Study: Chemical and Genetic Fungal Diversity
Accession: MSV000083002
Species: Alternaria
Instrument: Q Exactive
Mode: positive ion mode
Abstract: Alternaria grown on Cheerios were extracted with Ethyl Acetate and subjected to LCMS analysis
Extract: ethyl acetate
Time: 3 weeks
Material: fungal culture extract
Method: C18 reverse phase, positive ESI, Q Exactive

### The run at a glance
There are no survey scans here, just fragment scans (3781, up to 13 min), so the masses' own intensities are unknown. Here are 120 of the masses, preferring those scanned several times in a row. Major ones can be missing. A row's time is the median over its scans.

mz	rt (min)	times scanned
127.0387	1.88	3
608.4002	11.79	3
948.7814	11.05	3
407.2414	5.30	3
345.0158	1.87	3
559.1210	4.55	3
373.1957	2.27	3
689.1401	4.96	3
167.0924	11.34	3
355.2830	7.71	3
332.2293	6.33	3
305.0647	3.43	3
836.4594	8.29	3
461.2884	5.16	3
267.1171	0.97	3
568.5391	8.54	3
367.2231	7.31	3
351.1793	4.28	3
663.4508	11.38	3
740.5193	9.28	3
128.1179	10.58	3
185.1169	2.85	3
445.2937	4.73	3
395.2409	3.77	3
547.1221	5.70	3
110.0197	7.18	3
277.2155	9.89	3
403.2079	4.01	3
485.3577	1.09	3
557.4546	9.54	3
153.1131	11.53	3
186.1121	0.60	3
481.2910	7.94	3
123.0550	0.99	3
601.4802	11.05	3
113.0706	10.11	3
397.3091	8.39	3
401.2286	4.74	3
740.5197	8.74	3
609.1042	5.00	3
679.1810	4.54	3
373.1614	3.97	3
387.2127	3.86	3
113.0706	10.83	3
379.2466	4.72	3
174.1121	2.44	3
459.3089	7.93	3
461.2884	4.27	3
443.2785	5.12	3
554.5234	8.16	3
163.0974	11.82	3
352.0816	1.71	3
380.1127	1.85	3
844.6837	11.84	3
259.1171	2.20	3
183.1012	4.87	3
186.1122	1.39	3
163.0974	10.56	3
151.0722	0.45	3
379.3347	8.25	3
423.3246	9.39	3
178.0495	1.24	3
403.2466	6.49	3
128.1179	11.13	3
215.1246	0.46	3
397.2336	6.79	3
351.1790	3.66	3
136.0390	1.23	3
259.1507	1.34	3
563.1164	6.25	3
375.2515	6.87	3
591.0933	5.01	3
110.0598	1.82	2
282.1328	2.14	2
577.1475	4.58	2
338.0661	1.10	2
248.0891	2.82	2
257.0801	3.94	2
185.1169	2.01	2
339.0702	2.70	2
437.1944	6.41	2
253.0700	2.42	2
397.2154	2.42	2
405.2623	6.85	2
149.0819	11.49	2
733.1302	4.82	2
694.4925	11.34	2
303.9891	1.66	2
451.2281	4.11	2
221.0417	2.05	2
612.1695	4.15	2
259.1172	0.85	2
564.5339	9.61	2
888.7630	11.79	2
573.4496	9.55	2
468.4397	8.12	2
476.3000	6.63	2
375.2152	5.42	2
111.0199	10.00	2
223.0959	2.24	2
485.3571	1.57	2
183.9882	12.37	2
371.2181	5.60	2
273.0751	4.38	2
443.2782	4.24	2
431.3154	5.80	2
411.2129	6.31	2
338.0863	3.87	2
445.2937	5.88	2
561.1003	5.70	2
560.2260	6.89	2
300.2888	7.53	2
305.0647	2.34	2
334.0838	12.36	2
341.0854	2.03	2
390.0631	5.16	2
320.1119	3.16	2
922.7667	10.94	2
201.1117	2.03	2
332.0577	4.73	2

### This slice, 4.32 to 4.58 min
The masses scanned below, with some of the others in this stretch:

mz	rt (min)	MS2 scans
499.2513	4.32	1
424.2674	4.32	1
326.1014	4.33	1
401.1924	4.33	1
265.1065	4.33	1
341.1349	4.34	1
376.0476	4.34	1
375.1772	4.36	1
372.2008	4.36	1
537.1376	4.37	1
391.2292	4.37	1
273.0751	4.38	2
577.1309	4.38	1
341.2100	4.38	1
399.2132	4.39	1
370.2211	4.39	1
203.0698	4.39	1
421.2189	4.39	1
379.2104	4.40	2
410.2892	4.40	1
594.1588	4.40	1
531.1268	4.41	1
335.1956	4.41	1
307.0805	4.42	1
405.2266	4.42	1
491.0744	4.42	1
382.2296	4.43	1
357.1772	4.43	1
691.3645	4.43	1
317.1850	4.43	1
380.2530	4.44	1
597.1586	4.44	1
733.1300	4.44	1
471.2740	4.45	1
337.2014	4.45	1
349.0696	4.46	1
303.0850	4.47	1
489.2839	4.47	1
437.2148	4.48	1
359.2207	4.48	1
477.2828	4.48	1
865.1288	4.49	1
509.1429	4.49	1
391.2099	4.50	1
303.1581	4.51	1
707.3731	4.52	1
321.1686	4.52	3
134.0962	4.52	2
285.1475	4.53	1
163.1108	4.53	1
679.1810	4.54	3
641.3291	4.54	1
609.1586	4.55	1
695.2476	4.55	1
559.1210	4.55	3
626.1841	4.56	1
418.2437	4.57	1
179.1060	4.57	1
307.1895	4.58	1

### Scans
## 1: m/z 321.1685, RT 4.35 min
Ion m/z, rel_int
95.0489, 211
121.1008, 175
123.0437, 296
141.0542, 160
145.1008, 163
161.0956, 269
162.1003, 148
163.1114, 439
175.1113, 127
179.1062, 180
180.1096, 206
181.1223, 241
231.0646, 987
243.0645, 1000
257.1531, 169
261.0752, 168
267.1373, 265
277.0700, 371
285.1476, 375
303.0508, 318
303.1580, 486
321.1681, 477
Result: Likely metal adduct ion.

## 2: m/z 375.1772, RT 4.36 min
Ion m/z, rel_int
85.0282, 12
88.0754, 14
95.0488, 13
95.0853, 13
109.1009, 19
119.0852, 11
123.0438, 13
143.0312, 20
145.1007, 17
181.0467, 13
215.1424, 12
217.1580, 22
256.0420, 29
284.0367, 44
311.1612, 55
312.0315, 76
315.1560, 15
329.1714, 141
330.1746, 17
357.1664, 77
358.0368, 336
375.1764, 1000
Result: Ion formula probably C19H28NaO6+.

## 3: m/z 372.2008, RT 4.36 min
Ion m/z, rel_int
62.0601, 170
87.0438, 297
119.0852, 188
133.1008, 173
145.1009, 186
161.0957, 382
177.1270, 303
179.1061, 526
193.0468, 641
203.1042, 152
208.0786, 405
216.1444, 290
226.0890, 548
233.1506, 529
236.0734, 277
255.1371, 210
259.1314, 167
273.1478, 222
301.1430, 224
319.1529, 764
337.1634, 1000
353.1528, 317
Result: Ion C18H30NO7+, likely [M+NH4]+ of C18H26O7; structure open.
Annotated peaks: 337.1634 = C18H25O6+ (loss of H2O + NH3); 319.1529 = C18H23O5+ (loss of 2 H2O + NH3); 301.1430 = C18H21O4+; 273.1478 = C17H21O3+; 259.1314 = C16H19O3+; 255.1371 = C17H19O2+; 179.1061 = C11H15O2+ (loss of C7H15NO5); 177.1270 = C12H17O+ (loss of C6H13NO6); 161.0957 = C11H13O+; 145.1009 = C11H13+; 133.1008 = C10H13+; 119.0852 = C9H11+; 87.0438 = C4H7O2+

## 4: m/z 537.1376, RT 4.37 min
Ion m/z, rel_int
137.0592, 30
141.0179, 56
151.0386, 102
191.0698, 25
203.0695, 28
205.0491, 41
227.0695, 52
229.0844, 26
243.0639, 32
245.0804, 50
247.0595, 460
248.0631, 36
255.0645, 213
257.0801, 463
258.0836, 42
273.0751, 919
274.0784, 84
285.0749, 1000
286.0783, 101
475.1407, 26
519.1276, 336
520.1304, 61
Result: Ion C28H25O11+, likely [M+H]+ of C28H24O11; structure open.
Annotated peaks: 519.1276 = C28H23O10+ (loss of H2O); 285.0749 = C16H13O5+; 273.0751 = C15H13O5+; 257.0801 = C15H13O4+; 255.0645 = C15H11O4+; 247.0595 = C13H11O5+; 245.0804 = C14H13O4+; 227.0695 = C14H11O3+; 205.0491 = C11H9O4+; 151.0386 = C8H7O3+; 141.0179 = C6H5O4+

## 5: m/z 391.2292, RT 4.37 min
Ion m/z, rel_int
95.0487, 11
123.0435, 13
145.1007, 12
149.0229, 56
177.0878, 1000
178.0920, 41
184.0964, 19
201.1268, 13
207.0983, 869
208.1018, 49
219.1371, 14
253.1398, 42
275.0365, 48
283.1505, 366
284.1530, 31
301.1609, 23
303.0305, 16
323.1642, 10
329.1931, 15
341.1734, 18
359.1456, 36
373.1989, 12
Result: C15H30N6O6, seen as [M+H]+. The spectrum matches Hexa(methoxymethyl)melamine, COCN(COC)c1nc(N(COC)COC)nc(N(COC)COC)n1 (MSI level 2). Belongs to Organic nitrogen compounds > Organonitrogen compounds.
Annotated peaks: 329.1931 = C13H25N6O4+ (loss of C2H6O2); 301.1609 = C11H21N6O4+ (loss of C4H10O2); 207.0983 = C8H11N6O+; 177.0878 = C7H9N6+

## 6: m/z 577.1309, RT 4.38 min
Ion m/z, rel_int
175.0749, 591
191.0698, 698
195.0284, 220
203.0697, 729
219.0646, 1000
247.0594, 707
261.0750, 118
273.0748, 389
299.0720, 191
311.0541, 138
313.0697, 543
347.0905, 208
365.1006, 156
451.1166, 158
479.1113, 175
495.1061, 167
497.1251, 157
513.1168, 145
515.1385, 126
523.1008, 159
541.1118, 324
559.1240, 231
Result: Ion C30H25O12+, likely [M+H]+ of C30H24O12; structure open.
Annotated peaks: 559.1240 = C30H23O11+ (loss of H2O); 541.1118 = C30H21O10+ (loss of 2 H2O); 523.1008 = C30H19O9+ (loss of 3 H2O); 513.1168 = C29H21O9+ (loss of CH2O2 + H2O); 495.1061 = C29H19O8+; 479.1113 = C29H19O7+; 451.1166 = C28H19O6+ (loss of C2H6O6); 365.1006 = C21H17O6+; 347.0905 = C21H15O5+; 313.0697 = C17H13O6+; 311.0541 = C17H11O6+; 273.0748 = C15H13O5+; 261.0750 = C14H13O5+; 247.0594 = C13H11O5+; 219.0646 = C12H11O4+; 203.0697 = C12H11O3+; 195.0284 = C9H7O5+; 191.0698 = C11H11O3+; 175.0749 = C11H11O2+

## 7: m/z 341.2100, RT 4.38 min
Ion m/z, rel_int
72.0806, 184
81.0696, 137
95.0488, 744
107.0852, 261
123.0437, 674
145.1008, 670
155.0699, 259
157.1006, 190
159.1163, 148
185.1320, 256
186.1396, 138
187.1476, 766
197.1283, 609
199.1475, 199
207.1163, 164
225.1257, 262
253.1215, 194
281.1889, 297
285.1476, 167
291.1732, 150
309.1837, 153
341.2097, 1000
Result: The ion is C22H29O3+.
Annotated peaks: 341.2097 = C22H29O3+ (precursor); 309.1837 = C21H25O2+ (loss of CH4O); 291.1732 = C21H23O+; 285.1476 = C18H21O3+ (loss of C4H8); 281.1889 = C20H25O+ (loss of C2H4O2); 253.1215 = C17H17O2+ (loss of C5H12O); 207.1163 = C16H15+ (loss of C6H14O3); 199.1475 = C15H19+ (loss of C7H10O3); 187.1476 = C14H19+ (loss of C8H10O3); 186.1396 = C14H18+•; 185.1320 = C14H17+ (loss of C8H12O3); 159.1163 = C12H15+ (loss of C10H14O3); 157.1006 = C12H13+ (loss of C10H16O3); 155.0699 = C8H11O3+ (loss of C14H18); 145.1008 = C11H13+ (loss of C11H16O3); 123.0437 = C7H7O2+; 107.0852 = C8H11+; 95.0488 = C6H7O+; 81.0696 = C6H9+

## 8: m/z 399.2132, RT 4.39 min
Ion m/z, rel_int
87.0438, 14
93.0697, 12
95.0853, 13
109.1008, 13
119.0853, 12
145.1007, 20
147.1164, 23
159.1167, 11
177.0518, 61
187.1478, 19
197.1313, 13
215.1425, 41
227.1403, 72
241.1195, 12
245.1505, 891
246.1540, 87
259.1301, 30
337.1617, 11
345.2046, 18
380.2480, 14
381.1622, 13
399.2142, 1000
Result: Ion C22H32NaO5+, likely [M+Na]+ of C22H32O5; structure open.
Annotated peaks: 399.2142 = C22H32NaO5+ (precursor); 245.1505 = C14H22NaO2+ (loss of C8H10O3); 227.1403 = C14H20NaO+ (loss of C8H12O4); 215.1425 = C15H19O+ (loss of C7H13NaO4); 177.0518 = C8H10NaO3+

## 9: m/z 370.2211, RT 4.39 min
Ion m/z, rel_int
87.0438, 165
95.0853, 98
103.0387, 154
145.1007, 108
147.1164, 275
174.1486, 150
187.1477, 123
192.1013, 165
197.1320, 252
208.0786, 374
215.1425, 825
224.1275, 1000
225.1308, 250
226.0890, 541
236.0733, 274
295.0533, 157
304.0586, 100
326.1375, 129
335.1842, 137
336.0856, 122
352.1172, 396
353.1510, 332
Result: Ion formula probably C19H32NO6+. This scan alone may not settle the call. Some main peaks are unassigned, so the spectrum may be mixed.

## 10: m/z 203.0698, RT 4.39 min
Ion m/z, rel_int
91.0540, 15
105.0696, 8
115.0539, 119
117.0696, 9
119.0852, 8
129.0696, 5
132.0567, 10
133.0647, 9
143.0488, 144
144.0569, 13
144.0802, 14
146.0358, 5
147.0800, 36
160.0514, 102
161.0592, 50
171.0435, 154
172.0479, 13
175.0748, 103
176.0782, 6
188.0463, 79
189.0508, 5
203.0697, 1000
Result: The ion is C12H11O3+.
Annotated peaks: 203.0697 = C12H11O3+ (precursor); 188.0463 = C11H8O3+•; 175.0748 = C11H11O2+ (loss of CO); 171.0435 = C11H7O2+ (loss of CH4O); 161.0592 = C10H9O2+ (loss of C2H2O); 160.0514 = C10H8O2+•; 147.0800 = C10H11O+ (loss of C2O2); 143.0488 = C10H7O+ (loss of C2H4O2); 133.0647 = C9H9O+ (loss of C3H2O2); 119.0852 = C9H11+ (loss of C3O3); 117.0696 = C9H9+ (loss of C3H2O3); 115.0539 = C9H7+ (loss of C3H4O3); 105.0696 = C8H9+ (loss of C4H2O3); 91.0540 = C7H7+ (loss of C5H4O3)

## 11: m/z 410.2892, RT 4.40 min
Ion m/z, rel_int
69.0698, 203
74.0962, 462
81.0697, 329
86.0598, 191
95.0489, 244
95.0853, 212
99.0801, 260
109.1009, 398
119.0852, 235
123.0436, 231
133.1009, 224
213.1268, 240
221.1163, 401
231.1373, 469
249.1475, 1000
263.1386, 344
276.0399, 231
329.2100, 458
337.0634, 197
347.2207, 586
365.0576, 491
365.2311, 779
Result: Ion formula probably C23H40NO5+. This scan alone may not settle the call.
Annotated peaks: 365.2311 = C21H33O5+ (loss of C2H7N); 347.2207 = C21H31O4+; 329.2100 = C21H29O3+; 249.1475 = C15H21O3+ (loss of C8H19NO2); 221.1163 = C13H17O3+ (loss of C10H23NO2); 213.1268 = C15H17O+; 133.1009 = C10H13+; 123.0436 = C7H7O2+; 119.0852 = C9H11+; 109.1009 = C8H13+; 99.0801 = C6H11O+; 95.0853 = C7H11+; 95.0489 = C6H7O+; 86.0598 = C4H8NO+; 81.0697 = C6H9+; 74.0962 = C4H12N+; 69.0698 = C5H9+

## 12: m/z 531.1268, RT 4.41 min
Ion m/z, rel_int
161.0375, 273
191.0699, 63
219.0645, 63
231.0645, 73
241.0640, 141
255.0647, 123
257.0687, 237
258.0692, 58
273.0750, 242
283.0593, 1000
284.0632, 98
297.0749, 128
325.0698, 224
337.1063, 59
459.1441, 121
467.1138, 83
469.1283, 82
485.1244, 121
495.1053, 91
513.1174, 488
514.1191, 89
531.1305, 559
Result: Mass differences fit H2O to 513.1174. No confident formula. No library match.

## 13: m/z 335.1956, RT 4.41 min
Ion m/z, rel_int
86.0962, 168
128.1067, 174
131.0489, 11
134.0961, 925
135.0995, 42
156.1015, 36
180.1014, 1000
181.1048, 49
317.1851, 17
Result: Ion C18H27N2O4+, likely [M+H]+ of C18H26N2O4; structure open. Likely class: Carboxylic acids and derivatives.
Annotated peaks: 180.1014 = C10H14NO2+ (loss of C8H13NO2); 134.0961 = C9H12N+; 128.1067 = C7H14NO+; 86.0962 = C5H12N+
Candidates for C18H26N2O4 [M+H]+, with the chance of each: Simplicilliumtide H, CCC(C)C(NC(C)=O)C(=O)N(C)C(Cc1ccccc1)C(=O)O, p=24%; CC(=O)NC(CC(C)C)C(=O)N(C)C(Cc1ccccc1)C(=O)O (in silico), p=6%; something else, p=70%

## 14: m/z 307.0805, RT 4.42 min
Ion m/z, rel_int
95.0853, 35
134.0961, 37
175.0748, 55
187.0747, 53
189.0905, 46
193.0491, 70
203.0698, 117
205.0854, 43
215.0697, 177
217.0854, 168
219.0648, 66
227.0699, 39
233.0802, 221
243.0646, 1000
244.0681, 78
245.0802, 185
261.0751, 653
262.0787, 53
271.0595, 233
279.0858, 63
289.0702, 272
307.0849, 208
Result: The ion is C15H15O7+.
Annotated peaks: 289.0702 = C15H13O6+ (loss of H2O); 279.0858 = C14H15O6+ (loss of CO); 271.0595 = C15H11O5+ (loss of 2 H2O); 261.0751 = C14H13O5+ (loss of CH2O2); 245.0802 = C14H13O4+ (loss of CH2O3); 243.0646 = C14H11O4+ (loss of CH2O2 + H2O); 233.0802 = C13H13O4+ (loss of C2H2O3); 219.0648 = C12H11O4+ (loss of C3H4O3); 217.0854 = C13H13O3+ (loss of C2H2O4); 215.0697 = C13H11O3+ (loss of C2H4O4); 205.0854 = C12H13O3+ (loss of C3H2O4); 203.0698 = C12H11O3+ (loss of C3H4O4); 193.0491 = C10H9O4+ (loss of C5H6O3); 189.0905 = C12H13O2+ (loss of C3H2O5); 187.0747 = C12H11O2+ (loss of C3H4O5); 175.0748 = C11H11O2+ (loss of C4H4O5)

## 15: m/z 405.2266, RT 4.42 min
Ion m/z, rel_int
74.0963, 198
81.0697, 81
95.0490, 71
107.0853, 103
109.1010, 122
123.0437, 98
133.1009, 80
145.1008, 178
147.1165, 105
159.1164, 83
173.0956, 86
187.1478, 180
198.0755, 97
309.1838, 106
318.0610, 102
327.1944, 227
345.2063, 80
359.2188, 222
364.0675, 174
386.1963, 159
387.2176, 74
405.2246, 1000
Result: Ion C23H33O6+, likely [M+H]+ of C23H32O6; structure open.
Annotated peaks: 405.2246 = C23H33O6+ (precursor); 345.2063 = C21H29O4+ (loss of C2H4O2); 327.1944 = C21H27O3+ (loss of C2H6O3); 309.1838 = C21H25O2+; 187.1478 = C14H19+; 173.0956 = C12H13O+; 159.1164 = C12H15+; 147.1165 = C11H15+; 145.1008 = C11H13+; 133.1009 = C10H13+; 123.0437 = C7H7O2+; 109.1010 = C8H13+; 107.0853 = C8H11+; 95.0490 = C6H7O+; 81.0697 = C6H9+

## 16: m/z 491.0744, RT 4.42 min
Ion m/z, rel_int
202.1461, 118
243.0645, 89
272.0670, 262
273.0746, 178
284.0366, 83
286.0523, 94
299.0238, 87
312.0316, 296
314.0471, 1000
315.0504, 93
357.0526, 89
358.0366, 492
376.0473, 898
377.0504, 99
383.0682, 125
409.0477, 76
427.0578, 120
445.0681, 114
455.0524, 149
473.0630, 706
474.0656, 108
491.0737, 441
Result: Mass differences fit H2O to 473.0630, 2 H2O to 455.0524, CH2O2 to 445.0681, CH2O2 + H2O to 427.0578. Tentative formulas, best first: C21H19N2O10S+ 0.42. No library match.

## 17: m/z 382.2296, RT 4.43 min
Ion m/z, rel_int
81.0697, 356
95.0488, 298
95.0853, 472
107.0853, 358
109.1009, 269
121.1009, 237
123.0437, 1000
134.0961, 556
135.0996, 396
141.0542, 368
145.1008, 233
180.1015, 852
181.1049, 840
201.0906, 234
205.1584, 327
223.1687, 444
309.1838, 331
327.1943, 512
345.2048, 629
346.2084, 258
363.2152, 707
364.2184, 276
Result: Ion C21H33O6+, likely [M+H]+ of C21H32O6; structure open. The selected precursor is its M+1 isotope peak.

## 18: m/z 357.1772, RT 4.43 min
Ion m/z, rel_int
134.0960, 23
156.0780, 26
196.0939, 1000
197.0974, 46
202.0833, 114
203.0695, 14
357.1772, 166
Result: Appears at about the same time as scan 13, and together they fit one molecule, C18H26N2O4, as [M+H]+ there and [M+Na]+ here. The ion is then C18H26N2NaO4+.
Annotated peaks: 357.1772 = C18H26N2NaO4+ (precursor); 202.0833 = C10H13NNaO2+ (loss of C8H13NO2); 196.0939 = C8H15NNaO3+ (loss of C10H11NO)
Candidates for C18H26N2O4 [M+Na]+, with the chance of each: Simplicilliumtide H, CCC(C)C(NC(C)=O)C(=O)N(C)C(Cc1ccccc1)C(=O)O, p=28%; CC(=O)NC(CC(C)C)C(=O)N(C)C(Cc1ccccc1)C(=O)O (in silico), p=10%; CC(NC(=O)C(C)(C)C)C(=O)N(C)C(Cc1ccccc1)C(=O)O, p=6%; something else, p=56%

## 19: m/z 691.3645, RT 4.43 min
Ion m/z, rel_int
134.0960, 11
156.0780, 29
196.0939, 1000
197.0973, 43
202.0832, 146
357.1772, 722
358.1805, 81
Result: Appears at about the same time as scan 13, and the two masses fit one molecule, C18H26N2O4, as [M+H]+ there and [2M+Na]+ here. The ion is then C36H52N4NaO8+.
Annotated peaks: 202.0832 = C10H13NNaO2+; 196.0939 = C8H15NNaO3+

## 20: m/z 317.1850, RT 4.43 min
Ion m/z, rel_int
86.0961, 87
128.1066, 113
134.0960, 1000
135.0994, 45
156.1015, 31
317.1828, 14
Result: Ion formula probably C18H25N2O3+. Likely class: Carboxylic acids and derivatives.
Annotated peaks: 317.1828 = C18H25N2O3+ (precursor); 134.0960 = C9H12N+ (loss of C9H13NO3); 128.1066 = C7H14NO+ (loss of C11H11NO2); 86.0961 = C5H12N+
Candidates for C18H26N2O4 [M+H-H2O]+, with the chance of each: Simplicilliumtide H, CCC(C)C(NC(C)=O)C(=O)N(C)C(Cc1ccccc1)C(=O)O, p=34%; CC(=O)NC(CC(C)C)C(=O)N(C)C(Cc1ccccc1)C(=O)O (in silico), p=6%; something else, p=60%

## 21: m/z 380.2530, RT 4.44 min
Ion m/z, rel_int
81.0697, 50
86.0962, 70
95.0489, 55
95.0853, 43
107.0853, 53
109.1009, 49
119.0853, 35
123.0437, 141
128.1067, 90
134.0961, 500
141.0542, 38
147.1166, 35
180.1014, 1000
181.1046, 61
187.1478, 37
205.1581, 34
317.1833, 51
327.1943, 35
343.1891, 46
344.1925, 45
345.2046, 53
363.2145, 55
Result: Ion formula probably C20H34N3O4+.
Annotated peaks: 180.1014 = C10H14NO2+; 134.0961 = C9H12N+; 128.1067 = C7H14NO+; 123.0437 = C7H7O2+; 109.1009 = C8H13+; 107.0853 = C8H11+; 95.0853 = C7H11+; 95.0489 = C6H7O+; 86.0962 = C5H12N+; 81.0697 = C6H9+

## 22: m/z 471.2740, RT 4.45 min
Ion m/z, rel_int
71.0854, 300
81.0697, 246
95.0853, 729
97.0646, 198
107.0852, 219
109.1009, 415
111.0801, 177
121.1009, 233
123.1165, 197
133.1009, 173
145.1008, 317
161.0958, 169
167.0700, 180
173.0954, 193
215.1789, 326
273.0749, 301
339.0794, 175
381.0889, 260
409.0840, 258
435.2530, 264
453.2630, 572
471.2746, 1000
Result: The ion is C28H39O6+.
Annotated peaks: 471.2746 = C28H39O6+ (precursor); 453.2630 = C28H37O5+ (loss of H2O); 435.2530 = C28H35O4+ (loss of 2 H2O); 273.0749 = C15H13O5+ (loss of C13H26O); 215.1789 = C16H23+; 173.0954 = C12H13O+; 167.0700 = C9H11O3+; 161.0958 = C11H13O+; 145.1008 = C11H13+; 133.1009 = C10H13+; 123.1165 = C9H15+; 111.0801 = C7H11O+; 109.1009 = C8H13+; 107.0852 = C8H11+; 97.0646 = C6H9O+; 95.0853 = C7H11+; 81.0697 = C6H9+; 71.0854 = C5H11+
Candidates for C28H38O6 [M+H]+, with the chance of each: Asperfloketal B, Cc1c2c(cc3c1C(O)C1OC(=O)CC4C(C)C5OC3(OC5C(C)C(C)C)C41C)CC(O)CC2, p=9%; Eremoxylarin A, C=C(C=O)C1CC2(C)C(=CC1=O)C(OC(=O)C=CC(C)=CC(C)CC(C)CC)CCC2C(=O)O, p=9%; something else, p=82%

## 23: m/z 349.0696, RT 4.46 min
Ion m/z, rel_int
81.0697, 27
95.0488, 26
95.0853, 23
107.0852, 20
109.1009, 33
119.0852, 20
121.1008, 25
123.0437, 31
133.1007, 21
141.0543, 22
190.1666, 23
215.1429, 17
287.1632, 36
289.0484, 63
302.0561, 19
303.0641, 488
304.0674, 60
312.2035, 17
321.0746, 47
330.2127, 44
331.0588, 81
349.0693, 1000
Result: The ion is C20H13O6+.
Annotated peaks: 349.0693 = C20H13O6+ (precursor); 331.0588 = C20H11O5+ (loss of H2O); 321.0746 = C19H13O5+ (loss of CO); 303.0641 = C19H11O4+ (loss of CH2O2)

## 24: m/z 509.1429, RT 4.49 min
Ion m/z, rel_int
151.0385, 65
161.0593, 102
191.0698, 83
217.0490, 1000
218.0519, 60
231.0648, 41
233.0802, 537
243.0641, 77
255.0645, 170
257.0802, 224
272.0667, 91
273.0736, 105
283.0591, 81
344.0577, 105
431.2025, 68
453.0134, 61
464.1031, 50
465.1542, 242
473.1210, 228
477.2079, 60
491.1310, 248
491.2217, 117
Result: Ion formula probably C27H25O10+.
Annotated peaks: 491.1310 = C27H23O9+ (loss of H2O); 473.1210 = C27H21O8+ (loss of 2 H2O); 465.1542 = C26H25O8+ (loss of CO2); 283.0591 = C16H11O5+; 257.0802 = C15H13O4+; 255.0645 = C15H11O4+; 243.0641 = C14H11O4+; 233.0802 = C13H13O4+; 231.0648 = C13H11O4+; 217.0490 = C12H9O4+; 191.0698 = C11H11O3+; 161.0593 = C10H9O2+; 151.0385 = C8H7O3+

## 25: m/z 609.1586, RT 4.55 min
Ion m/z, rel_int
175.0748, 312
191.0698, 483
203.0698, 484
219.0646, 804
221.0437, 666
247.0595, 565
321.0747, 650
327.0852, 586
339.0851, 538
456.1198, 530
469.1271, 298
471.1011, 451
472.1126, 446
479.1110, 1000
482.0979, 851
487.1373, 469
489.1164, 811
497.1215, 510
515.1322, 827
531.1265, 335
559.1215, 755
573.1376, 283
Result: Ion formula probably C31H29O13+.
Annotated peaks: 573.1376 = C31H25O11+ (loss of 2 H2O); 559.1215 = C30H23O11+; 531.1265 = C29H23O10+ (loss of C2H6O3); 515.1322 = C29H23O9+ (loss of C2H6O4); 497.1215 = C29H21O8+; 489.1164 = C27H21O9+ (loss of C4H8O4); 487.1373 = C28H23O8+ (loss of C3H6O5); 482.0979 = C28H18O8+•; 479.1110 = C29H19O7+; 472.1126 = C27H20O8+•; 469.1271 = C28H21O7+ (loss of C3H8O6); 456.1198 = C27H20O7+•; 339.0851 = C19H15O6+; 327.0852 = C18H15O6+; 321.0747 = C19H13O5+; 247.0595 = C13H11O5+; 221.0437 = C11H9O5+; 219.0646 = C12H11O4+; 203.0698 = C12H11O3+; 191.0698 = C11H11O3+; 175.0748 = C11H11O2+

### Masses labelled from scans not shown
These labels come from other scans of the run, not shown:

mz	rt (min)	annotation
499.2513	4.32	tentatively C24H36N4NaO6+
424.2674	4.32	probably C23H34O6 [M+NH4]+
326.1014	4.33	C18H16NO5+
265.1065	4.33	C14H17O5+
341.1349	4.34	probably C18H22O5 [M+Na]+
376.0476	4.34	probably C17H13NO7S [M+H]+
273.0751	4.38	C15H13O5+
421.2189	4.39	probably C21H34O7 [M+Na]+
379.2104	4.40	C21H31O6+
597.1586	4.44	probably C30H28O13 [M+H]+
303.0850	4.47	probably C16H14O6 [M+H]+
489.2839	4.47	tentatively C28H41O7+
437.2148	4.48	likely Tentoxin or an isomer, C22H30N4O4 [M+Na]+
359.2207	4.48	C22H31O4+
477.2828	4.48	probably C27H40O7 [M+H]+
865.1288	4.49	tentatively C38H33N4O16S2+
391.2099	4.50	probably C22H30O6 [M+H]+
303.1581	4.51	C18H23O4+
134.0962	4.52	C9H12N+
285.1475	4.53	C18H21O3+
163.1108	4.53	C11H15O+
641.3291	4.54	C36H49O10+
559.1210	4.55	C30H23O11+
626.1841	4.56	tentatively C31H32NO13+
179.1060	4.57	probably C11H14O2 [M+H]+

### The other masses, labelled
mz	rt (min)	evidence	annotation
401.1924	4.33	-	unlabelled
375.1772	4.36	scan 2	tentatively C19H28NaO6+
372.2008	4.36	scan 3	probably C18H26O7 [M+NH4]+
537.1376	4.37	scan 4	probably C28H24O11 [M+H]+
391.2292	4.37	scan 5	putatively Hexa(methoxymethyl)melamine, C15H30N6O6 [M+H]+, usually a lab contaminant
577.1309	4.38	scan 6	probably C30H24O12 [M+H]+
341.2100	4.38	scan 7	C22H29O3+
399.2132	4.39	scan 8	probably C22H32O5 [M+Na]+
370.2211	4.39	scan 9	tentatively C19H32NO6+ (the spectrum may be mixed)
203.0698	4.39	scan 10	C12H11O3+
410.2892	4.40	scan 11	tentatively C23H40NO5+
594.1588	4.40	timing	probably [M+NH4]+ of the molecule that gives 577.1309 (C30H24O12)
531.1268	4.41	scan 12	unlabelled
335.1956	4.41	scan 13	probably C18H26N2O4 [M+H]+
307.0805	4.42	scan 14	C15H15O7+
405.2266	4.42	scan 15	probably C23H32O6 [M+H]+
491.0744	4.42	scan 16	unlabelled
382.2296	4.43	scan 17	perhaps an isotope peak of C21H33O6+
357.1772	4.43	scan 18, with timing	probably [M+Na]+ of the molecule that gives 335.1956 (C18H26N2O4)
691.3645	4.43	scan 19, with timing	probably [2M+Na]+ of the molecule that gives 335.1956 (C18H26N2O4)
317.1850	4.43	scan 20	tentatively C18H25N2O3+
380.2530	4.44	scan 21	tentatively C20H34N3O4+
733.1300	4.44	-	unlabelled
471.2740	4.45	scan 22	C28H39O6+
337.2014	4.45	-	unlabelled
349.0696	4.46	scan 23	C20H13O6+
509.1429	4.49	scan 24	tentatively C27H25O10+
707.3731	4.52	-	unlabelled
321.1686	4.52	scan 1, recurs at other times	probably a metal adduct ion (perhaps background, or a peak's tail)
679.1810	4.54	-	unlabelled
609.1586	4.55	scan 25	tentatively C31H29O13+
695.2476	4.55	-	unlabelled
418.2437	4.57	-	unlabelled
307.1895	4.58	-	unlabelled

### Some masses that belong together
- At 4.38 min, 2 masses probably come from one molecule, C30H24O12: 577.1309 [M+H]+ and 594.1588 [M+NH4]+.
- At 4.41 min, 3 masses probably come from one molecule, C18H26N2O4: 335.1956 [M+H]+, 357.1772 [M+Na]+ and 691.3645 [2M+Na]+.